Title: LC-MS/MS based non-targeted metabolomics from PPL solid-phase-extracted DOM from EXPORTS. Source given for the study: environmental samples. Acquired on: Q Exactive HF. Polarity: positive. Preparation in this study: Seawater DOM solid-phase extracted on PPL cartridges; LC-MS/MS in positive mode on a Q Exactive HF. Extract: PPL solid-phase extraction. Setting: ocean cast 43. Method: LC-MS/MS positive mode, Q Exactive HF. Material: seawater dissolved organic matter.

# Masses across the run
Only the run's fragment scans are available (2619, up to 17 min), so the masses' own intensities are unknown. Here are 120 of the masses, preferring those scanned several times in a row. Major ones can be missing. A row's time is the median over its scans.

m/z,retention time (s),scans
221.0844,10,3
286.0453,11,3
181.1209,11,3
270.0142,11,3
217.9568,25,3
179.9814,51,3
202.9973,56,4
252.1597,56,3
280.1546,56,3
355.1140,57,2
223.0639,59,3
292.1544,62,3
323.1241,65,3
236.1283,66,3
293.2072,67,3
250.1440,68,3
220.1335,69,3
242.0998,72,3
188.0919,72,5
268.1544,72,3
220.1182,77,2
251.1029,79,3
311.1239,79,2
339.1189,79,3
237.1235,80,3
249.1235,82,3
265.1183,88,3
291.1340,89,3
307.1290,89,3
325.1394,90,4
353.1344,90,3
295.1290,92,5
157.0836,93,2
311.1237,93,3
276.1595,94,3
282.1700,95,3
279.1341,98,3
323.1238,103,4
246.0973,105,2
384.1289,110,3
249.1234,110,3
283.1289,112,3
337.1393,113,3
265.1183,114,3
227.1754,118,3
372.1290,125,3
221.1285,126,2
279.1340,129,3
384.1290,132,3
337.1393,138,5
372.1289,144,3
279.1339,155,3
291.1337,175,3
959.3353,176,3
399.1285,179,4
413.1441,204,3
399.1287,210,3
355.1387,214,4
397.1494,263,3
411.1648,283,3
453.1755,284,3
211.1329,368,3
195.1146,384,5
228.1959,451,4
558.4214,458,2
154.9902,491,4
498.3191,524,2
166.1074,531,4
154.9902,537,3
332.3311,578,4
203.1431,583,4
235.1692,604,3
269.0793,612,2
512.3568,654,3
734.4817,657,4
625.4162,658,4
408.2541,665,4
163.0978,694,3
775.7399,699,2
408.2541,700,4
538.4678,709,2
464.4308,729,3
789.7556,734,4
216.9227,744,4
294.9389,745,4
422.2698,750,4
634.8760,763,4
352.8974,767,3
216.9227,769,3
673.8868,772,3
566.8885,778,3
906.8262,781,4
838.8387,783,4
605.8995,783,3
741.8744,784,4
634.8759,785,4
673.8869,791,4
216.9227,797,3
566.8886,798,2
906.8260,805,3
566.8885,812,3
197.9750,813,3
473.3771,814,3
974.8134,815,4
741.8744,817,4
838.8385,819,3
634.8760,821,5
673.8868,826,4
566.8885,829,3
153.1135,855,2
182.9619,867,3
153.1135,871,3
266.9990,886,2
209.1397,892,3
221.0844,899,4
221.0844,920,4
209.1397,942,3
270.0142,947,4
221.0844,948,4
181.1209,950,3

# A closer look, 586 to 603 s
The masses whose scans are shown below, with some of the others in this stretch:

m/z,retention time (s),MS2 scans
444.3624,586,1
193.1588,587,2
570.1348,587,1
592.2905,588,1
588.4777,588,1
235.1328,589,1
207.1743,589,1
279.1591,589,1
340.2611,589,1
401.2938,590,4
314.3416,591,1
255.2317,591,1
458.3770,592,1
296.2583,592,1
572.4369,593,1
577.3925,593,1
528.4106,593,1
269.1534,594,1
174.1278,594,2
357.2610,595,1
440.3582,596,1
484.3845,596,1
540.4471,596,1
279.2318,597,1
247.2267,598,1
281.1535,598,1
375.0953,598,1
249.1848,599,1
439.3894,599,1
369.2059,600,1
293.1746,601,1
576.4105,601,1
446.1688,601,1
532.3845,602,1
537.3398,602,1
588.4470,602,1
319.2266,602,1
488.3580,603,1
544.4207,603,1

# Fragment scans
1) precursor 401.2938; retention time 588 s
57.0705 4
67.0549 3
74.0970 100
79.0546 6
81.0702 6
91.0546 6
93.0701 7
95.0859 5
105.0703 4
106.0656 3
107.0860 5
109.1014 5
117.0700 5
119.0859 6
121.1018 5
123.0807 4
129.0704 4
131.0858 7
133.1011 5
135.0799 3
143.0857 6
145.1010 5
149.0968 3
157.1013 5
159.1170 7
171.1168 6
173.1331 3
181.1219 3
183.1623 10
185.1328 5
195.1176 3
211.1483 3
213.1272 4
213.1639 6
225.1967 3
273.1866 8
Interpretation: Low-mass fragments fit 171.1168 C13H15+, 159.1170 C12H15+, 157.1013 C12H13+, 143.0857 C11H11+, 131.0858 C10H11+, 121.1018 C9H13+, 119.0859 C9H11+, 109.1014 C8H13+, 95.0859 C7H11+, 93.0701 C7H9+, 91.0546 C7H7+, 81.0702 C6H9+, 79.0546 C6H7+, 74.0970 C4H12N+.

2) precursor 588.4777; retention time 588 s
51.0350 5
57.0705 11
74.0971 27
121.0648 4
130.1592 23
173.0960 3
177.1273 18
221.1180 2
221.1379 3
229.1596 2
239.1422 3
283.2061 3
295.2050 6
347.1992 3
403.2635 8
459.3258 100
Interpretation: Tentative formulas, best first: C40H62NO2+, score 0.76. If C40H62NO2+: peaks explained: 459.3258 C32H43O2+, 403.2635 C28H35O2+, 177.1273 C12H17O+, 130.1592 C8H20N+, 74.0971 C4H12N+, 57.0705 C4H9+.

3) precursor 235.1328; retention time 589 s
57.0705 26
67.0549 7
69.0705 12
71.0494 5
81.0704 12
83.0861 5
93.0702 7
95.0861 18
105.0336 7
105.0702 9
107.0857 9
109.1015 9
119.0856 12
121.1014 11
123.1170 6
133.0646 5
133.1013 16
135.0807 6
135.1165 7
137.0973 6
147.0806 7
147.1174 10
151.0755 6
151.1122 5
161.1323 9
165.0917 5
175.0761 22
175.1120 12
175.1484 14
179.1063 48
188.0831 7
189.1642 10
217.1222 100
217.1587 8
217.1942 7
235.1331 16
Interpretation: C14H19O3+; most likely C14H18O3 as [M+H]+. No structure assigned.
Assigned peaks:
57.0705: C4H9+
67.0549: C5H7+
69.0705: C5H9+
71.0494: C4H7O+
81.0704: C6H9+
83.0861: C6H11+
93.0702: C7H9+
95.0861: C7H11+
105.0336: C7H5O+
105.0702: C8H9+
107.0857: C8H11+
109.1015: C8H13+
119.0856: C9H11+
121.1014: C9H13+
123.1170: C9H15+
133.0646: C9H9O+
133.1013: C10H13+
135.0807: C9H11O+
135.1165: C10H15+
137.0973: C9H13O+ (C5H6O2 lost)
147.0806: C10H11O+ (C4H8O2 lost)
147.1174: C11H15+ (C3H4O3 lost)
151.0755: C9H11O2+ (C5H8O lost)
151.1122: C10H15O+ (C4H4O2 lost)
161.1323: C12H17+ (C2H2O3 lost)
165.0917: C10H13O2+ (C4H6O lost)
175.0761: C11H11O2+ (C3H8O lost)
175.1120: C12H15O+ (C2H4O2 lost)
179.1063: C11H15O2+ (C3H4O lost)
217.1222: C14H17O2+ (H2O lost)
235.1331: C14H19O3+ (precursor)

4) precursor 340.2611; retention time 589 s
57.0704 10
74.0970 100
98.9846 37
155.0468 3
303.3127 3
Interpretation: Tentative formulas, best first: C21H35NNaO+, score 0.08. Low-mass fragments fit 74.0970 C4H12N+, 57.0704 C4H9+.

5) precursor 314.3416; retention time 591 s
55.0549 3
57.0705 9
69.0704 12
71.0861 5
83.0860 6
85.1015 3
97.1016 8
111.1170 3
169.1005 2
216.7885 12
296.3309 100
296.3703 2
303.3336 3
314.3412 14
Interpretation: The ion is C20H44NO+.

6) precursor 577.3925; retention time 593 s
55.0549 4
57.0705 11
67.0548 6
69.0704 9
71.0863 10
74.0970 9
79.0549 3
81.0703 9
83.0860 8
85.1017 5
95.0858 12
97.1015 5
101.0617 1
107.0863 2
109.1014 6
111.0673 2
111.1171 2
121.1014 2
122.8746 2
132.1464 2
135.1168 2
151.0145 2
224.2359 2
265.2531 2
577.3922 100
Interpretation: C28H58NaO10+; most likely C28H58O10 as [M+Na]+. No structure assigned. Another ion of the same compound would help confirm this.
Assigned peaks:
55.0549: C4H7+
57.0705: C4H9+
67.0548: C5H7+
69.0704: C5H9+
71.0863: C5H11+
79.0549: C6H7+
81.0703: C6H9+
83.0860: C6H11+
85.1017: C6H13+
95.0858: C7H11+
97.1015: C7H13+
107.0863: C8H11+
109.1014: C8H13+
111.1171: C8H15+
121.1014: C9H13+
135.1168: C10H15+
265.2531: C18H33O+
577.3922: C28H58NaO10+ (precursor)

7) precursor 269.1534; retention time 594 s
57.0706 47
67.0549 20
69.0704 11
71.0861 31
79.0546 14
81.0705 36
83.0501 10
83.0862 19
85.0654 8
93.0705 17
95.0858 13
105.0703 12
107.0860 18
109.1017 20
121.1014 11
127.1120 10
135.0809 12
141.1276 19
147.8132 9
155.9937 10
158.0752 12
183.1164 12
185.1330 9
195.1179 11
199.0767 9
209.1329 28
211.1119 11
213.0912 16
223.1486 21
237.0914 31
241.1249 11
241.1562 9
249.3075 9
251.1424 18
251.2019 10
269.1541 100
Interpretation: Tentative composition C18H21O2+.
Assigned peaks:
57.0706: C4H9+
67.0549: C5H7+
69.0704: C5H9+
71.0861: C5H11+
79.0546: C6H7+
81.0705: C6H9+
83.0501: C5H7O+
83.0862: C6H11+
85.0654: C5H9O+
93.0705: C7H9+
95.0858: C7H11+
105.0703: C8H9+
107.0860: C8H11+
109.1017: C8H13+
121.1014: C9H13+
127.1120: C8H15O+
135.0809: C9H11O+
183.1164: C14H15+ (C4H6O2 lost)
185.1330: C14H17+ (C4H4O2 lost)
195.1179: C15H15+ (C3H6O2 lost)
199.0767: C13H11O2+ (C5H10 lost)
209.1329: C16H17+ (C2H4O2 lost)
211.1119: C15H15O+ (C3H6O lost)
213.0912: C14H13O2+ (C4H8 lost)
223.1486: C17H19+ (CH2O2 lost)
269.1541: C18H21O2+ (precursor)

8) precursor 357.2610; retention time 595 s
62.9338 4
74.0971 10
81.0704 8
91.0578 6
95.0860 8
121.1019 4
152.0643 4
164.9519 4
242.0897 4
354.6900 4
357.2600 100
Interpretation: The ion is C18H38NaO5+. Another ion of the same compound would help confirm this.

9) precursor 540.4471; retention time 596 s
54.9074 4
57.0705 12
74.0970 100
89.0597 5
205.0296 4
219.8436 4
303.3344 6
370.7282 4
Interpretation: Tentative composition C28H62NO8+. This spectrum alone may not be enough to confirm it.
Assigned peaks:
57.0705: C4H9+

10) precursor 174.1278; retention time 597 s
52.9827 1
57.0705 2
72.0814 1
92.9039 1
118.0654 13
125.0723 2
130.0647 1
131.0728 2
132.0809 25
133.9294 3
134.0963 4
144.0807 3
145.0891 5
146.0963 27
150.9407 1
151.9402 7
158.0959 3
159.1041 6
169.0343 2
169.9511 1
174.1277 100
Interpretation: [M+H]+ of C12H15N, probably 2,2,4-Trimethyl-1,2-dihydroquinoline, CC1=CC(C)(C)Nc2ccccc21.
Possible structures for C12H15N [M+H]+ (probability):
2,2,4-Trimethyl-1,2-dihydroquinoline, CC1=CC(C)(C)Nc2ccccc21 83%
none of these 17%
Assigned peaks:
57.0705: C4H9+
72.0814: C4H10N+
118.0654: C8H8N+ (C4H8 lost)
130.0647: C9H8N+ (C3H8 lost)
132.0809: C9H10N+ (C3H6 lost)
134.0963: C9H12N+ (C3H4 lost)
144.0807: C10H10N+ (C2H6 lost)
145.0891: C10H11N+•
146.0963: C10H12N+ (C2H4 lost)
158.0959: C11H12N+ (CH4 lost)
159.1041: C11H13N+•
174.1277: C12H16N+ (precursor)

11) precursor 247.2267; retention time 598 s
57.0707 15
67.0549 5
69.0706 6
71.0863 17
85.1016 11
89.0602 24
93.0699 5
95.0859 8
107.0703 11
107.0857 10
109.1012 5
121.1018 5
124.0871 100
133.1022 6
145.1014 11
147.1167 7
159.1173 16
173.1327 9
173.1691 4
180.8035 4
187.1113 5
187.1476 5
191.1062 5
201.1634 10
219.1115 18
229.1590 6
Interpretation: C14H31O3+; most likely C14H30O3 as [M+H]+. No structure assigned.

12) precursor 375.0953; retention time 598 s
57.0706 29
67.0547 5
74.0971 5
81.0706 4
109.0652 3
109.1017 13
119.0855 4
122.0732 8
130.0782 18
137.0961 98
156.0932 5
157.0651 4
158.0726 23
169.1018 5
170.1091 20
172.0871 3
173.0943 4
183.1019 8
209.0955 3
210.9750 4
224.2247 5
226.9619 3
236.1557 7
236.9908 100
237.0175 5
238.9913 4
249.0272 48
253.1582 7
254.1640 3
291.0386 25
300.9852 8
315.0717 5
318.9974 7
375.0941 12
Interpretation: Low-mass fragments fit 137.0961 C9H13O+, 109.1017 C8H13+, 67.0547 C5H7+.

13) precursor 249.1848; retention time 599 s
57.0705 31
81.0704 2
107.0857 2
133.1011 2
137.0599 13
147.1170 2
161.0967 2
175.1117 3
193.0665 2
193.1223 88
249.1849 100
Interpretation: [M+H]+ of C16H24O2, probably 3',5'-Bis(tert-butyl)-4'-hydroxyacetophenone, CC(=O)c1cc(C(C)(C)C)c(O)c(C(C)(C)C)c1.
Possible structures for C16H24O2 [M+H]+ (probability):
3',5'-Bis(tert-butyl)-4'-hydroxyacetophenone, CC(=O)c1cc(C(C)(C)C)c(O)c(C(C)(C)C)c1 75%
1-(3,5-ditert-butyl-2-hydroxyphenyl)ethanone, CC(=O)c1cc(C(C)(C)C)cc(C(C)(C)C)c1O 3%
7-tert-butyl-2,2,8-trimethyl-3,4-dihydrochromen-6-ol, Cc1c2c(cc(O)c1C(C)(C)C)CCC(C)(C)O2 3%
none of these 19%
Assigned peaks:
57.0705: C4H9+ (piece *C(C)(C)C)
137.0599: C8H9O2+
193.1223: C12H17O2+ (piece *c1cc(C(C)=O)cc(C(C)(C)C)c1O)
249.1849: C16H25O2+ (precursor)

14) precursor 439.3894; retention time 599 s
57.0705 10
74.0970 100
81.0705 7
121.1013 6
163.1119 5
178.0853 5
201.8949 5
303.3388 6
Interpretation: Tentative composition C26H51N2O3+.
Assigned peaks:
57.0705: C4H9+
74.0970: C4H12N+
81.0705: C6H9+
121.1013: C9H13+
163.1119: C11H15O+

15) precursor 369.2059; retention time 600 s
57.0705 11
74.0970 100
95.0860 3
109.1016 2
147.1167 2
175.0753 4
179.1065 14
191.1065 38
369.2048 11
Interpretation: Low-mass fragments fit 74.0970 C4H12N+, 57.0705 C4H9+.

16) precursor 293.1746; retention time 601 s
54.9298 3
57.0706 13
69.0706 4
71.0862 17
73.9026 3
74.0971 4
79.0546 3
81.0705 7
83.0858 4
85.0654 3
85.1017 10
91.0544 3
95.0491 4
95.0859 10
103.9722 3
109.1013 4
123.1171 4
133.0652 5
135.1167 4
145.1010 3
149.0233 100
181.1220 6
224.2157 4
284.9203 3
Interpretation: C17H25O4+; most likely C17H24O4 as [M+H]+. No structure assigned. Likely class: Benzene and substituted derivatives.
Assigned peaks:
57.0706: C4H9+
71.0862: C5H11+
81.0705: C6H9+
85.1017: C6H13+
95.0859: C7H11+
109.1013: C8H13+
123.1171: C9H15+
133.0652: C9H9O+
149.0233: C8H5O3+
181.1220: C11H17O2+

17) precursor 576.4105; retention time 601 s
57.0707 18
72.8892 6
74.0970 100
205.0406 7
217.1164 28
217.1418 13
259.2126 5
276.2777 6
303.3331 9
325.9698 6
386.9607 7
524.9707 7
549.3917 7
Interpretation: The ion is C30H58NO9+. A better scan would help confirm this.
Assigned peaks:
57.0707: C4H9+

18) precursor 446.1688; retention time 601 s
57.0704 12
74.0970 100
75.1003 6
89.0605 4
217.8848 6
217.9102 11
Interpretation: Tentative formulas, best first: C24H33BrNO2+, score 0.22. Low-mass fragments fit 74.0970 C4H12N+, 57.0704 C4H9+.

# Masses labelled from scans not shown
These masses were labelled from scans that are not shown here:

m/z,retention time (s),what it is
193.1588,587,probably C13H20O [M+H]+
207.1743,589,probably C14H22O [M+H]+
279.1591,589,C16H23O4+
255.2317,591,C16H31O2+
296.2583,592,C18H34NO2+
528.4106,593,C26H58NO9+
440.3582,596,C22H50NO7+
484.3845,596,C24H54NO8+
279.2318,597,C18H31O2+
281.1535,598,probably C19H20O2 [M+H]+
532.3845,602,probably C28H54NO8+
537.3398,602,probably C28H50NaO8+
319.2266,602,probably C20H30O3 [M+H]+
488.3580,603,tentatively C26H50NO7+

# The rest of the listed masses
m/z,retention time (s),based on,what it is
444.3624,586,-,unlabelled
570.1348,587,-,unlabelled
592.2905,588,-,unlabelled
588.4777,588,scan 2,unlabelled
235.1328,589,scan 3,probably C14H18O3 [M+H]+
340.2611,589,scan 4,unlabelled
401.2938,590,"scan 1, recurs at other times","unlabelled (perhaps background, or a peak's tail)"
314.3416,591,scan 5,probably C20H44NO+
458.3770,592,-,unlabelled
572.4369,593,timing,probably [M+NH4]+ of the molecule that gives 577.3925 (C28H58O10)
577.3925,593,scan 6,probably C28H58O10 [M+Na]+
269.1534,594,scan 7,tentatively C18H21O2+
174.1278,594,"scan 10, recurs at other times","likely 2,2,4-Trimethyl-1,2-dihydroquinoline, C12H15N [M+H]+, usually a lab contaminant (perhaps background, or a peak's tail)"
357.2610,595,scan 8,probably C18H38NaO5+
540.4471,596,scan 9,tentatively C28H62NO8+
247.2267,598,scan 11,probably C14H30O3 [M+H]+
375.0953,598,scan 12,unlabelled
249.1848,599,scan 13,"likely 3',5'-Bis(tert-butyl)-4'-hydroxyacetophenone, C16H24O2 [M+H]+, usually a lab contaminant"
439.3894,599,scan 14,tentatively C26H51N2O3+
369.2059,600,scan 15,unlabelled
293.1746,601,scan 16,probably C17H24O4 [M+H]+
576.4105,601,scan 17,probably C30H58NO9+
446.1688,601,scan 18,unlabelled
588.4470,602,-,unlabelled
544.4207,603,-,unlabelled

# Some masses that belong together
- At 593 s, 2 masses probably come from one molecule, C28H58O10: 577.3925 [M+Na]+ and 572.4369 [M+NH4]+.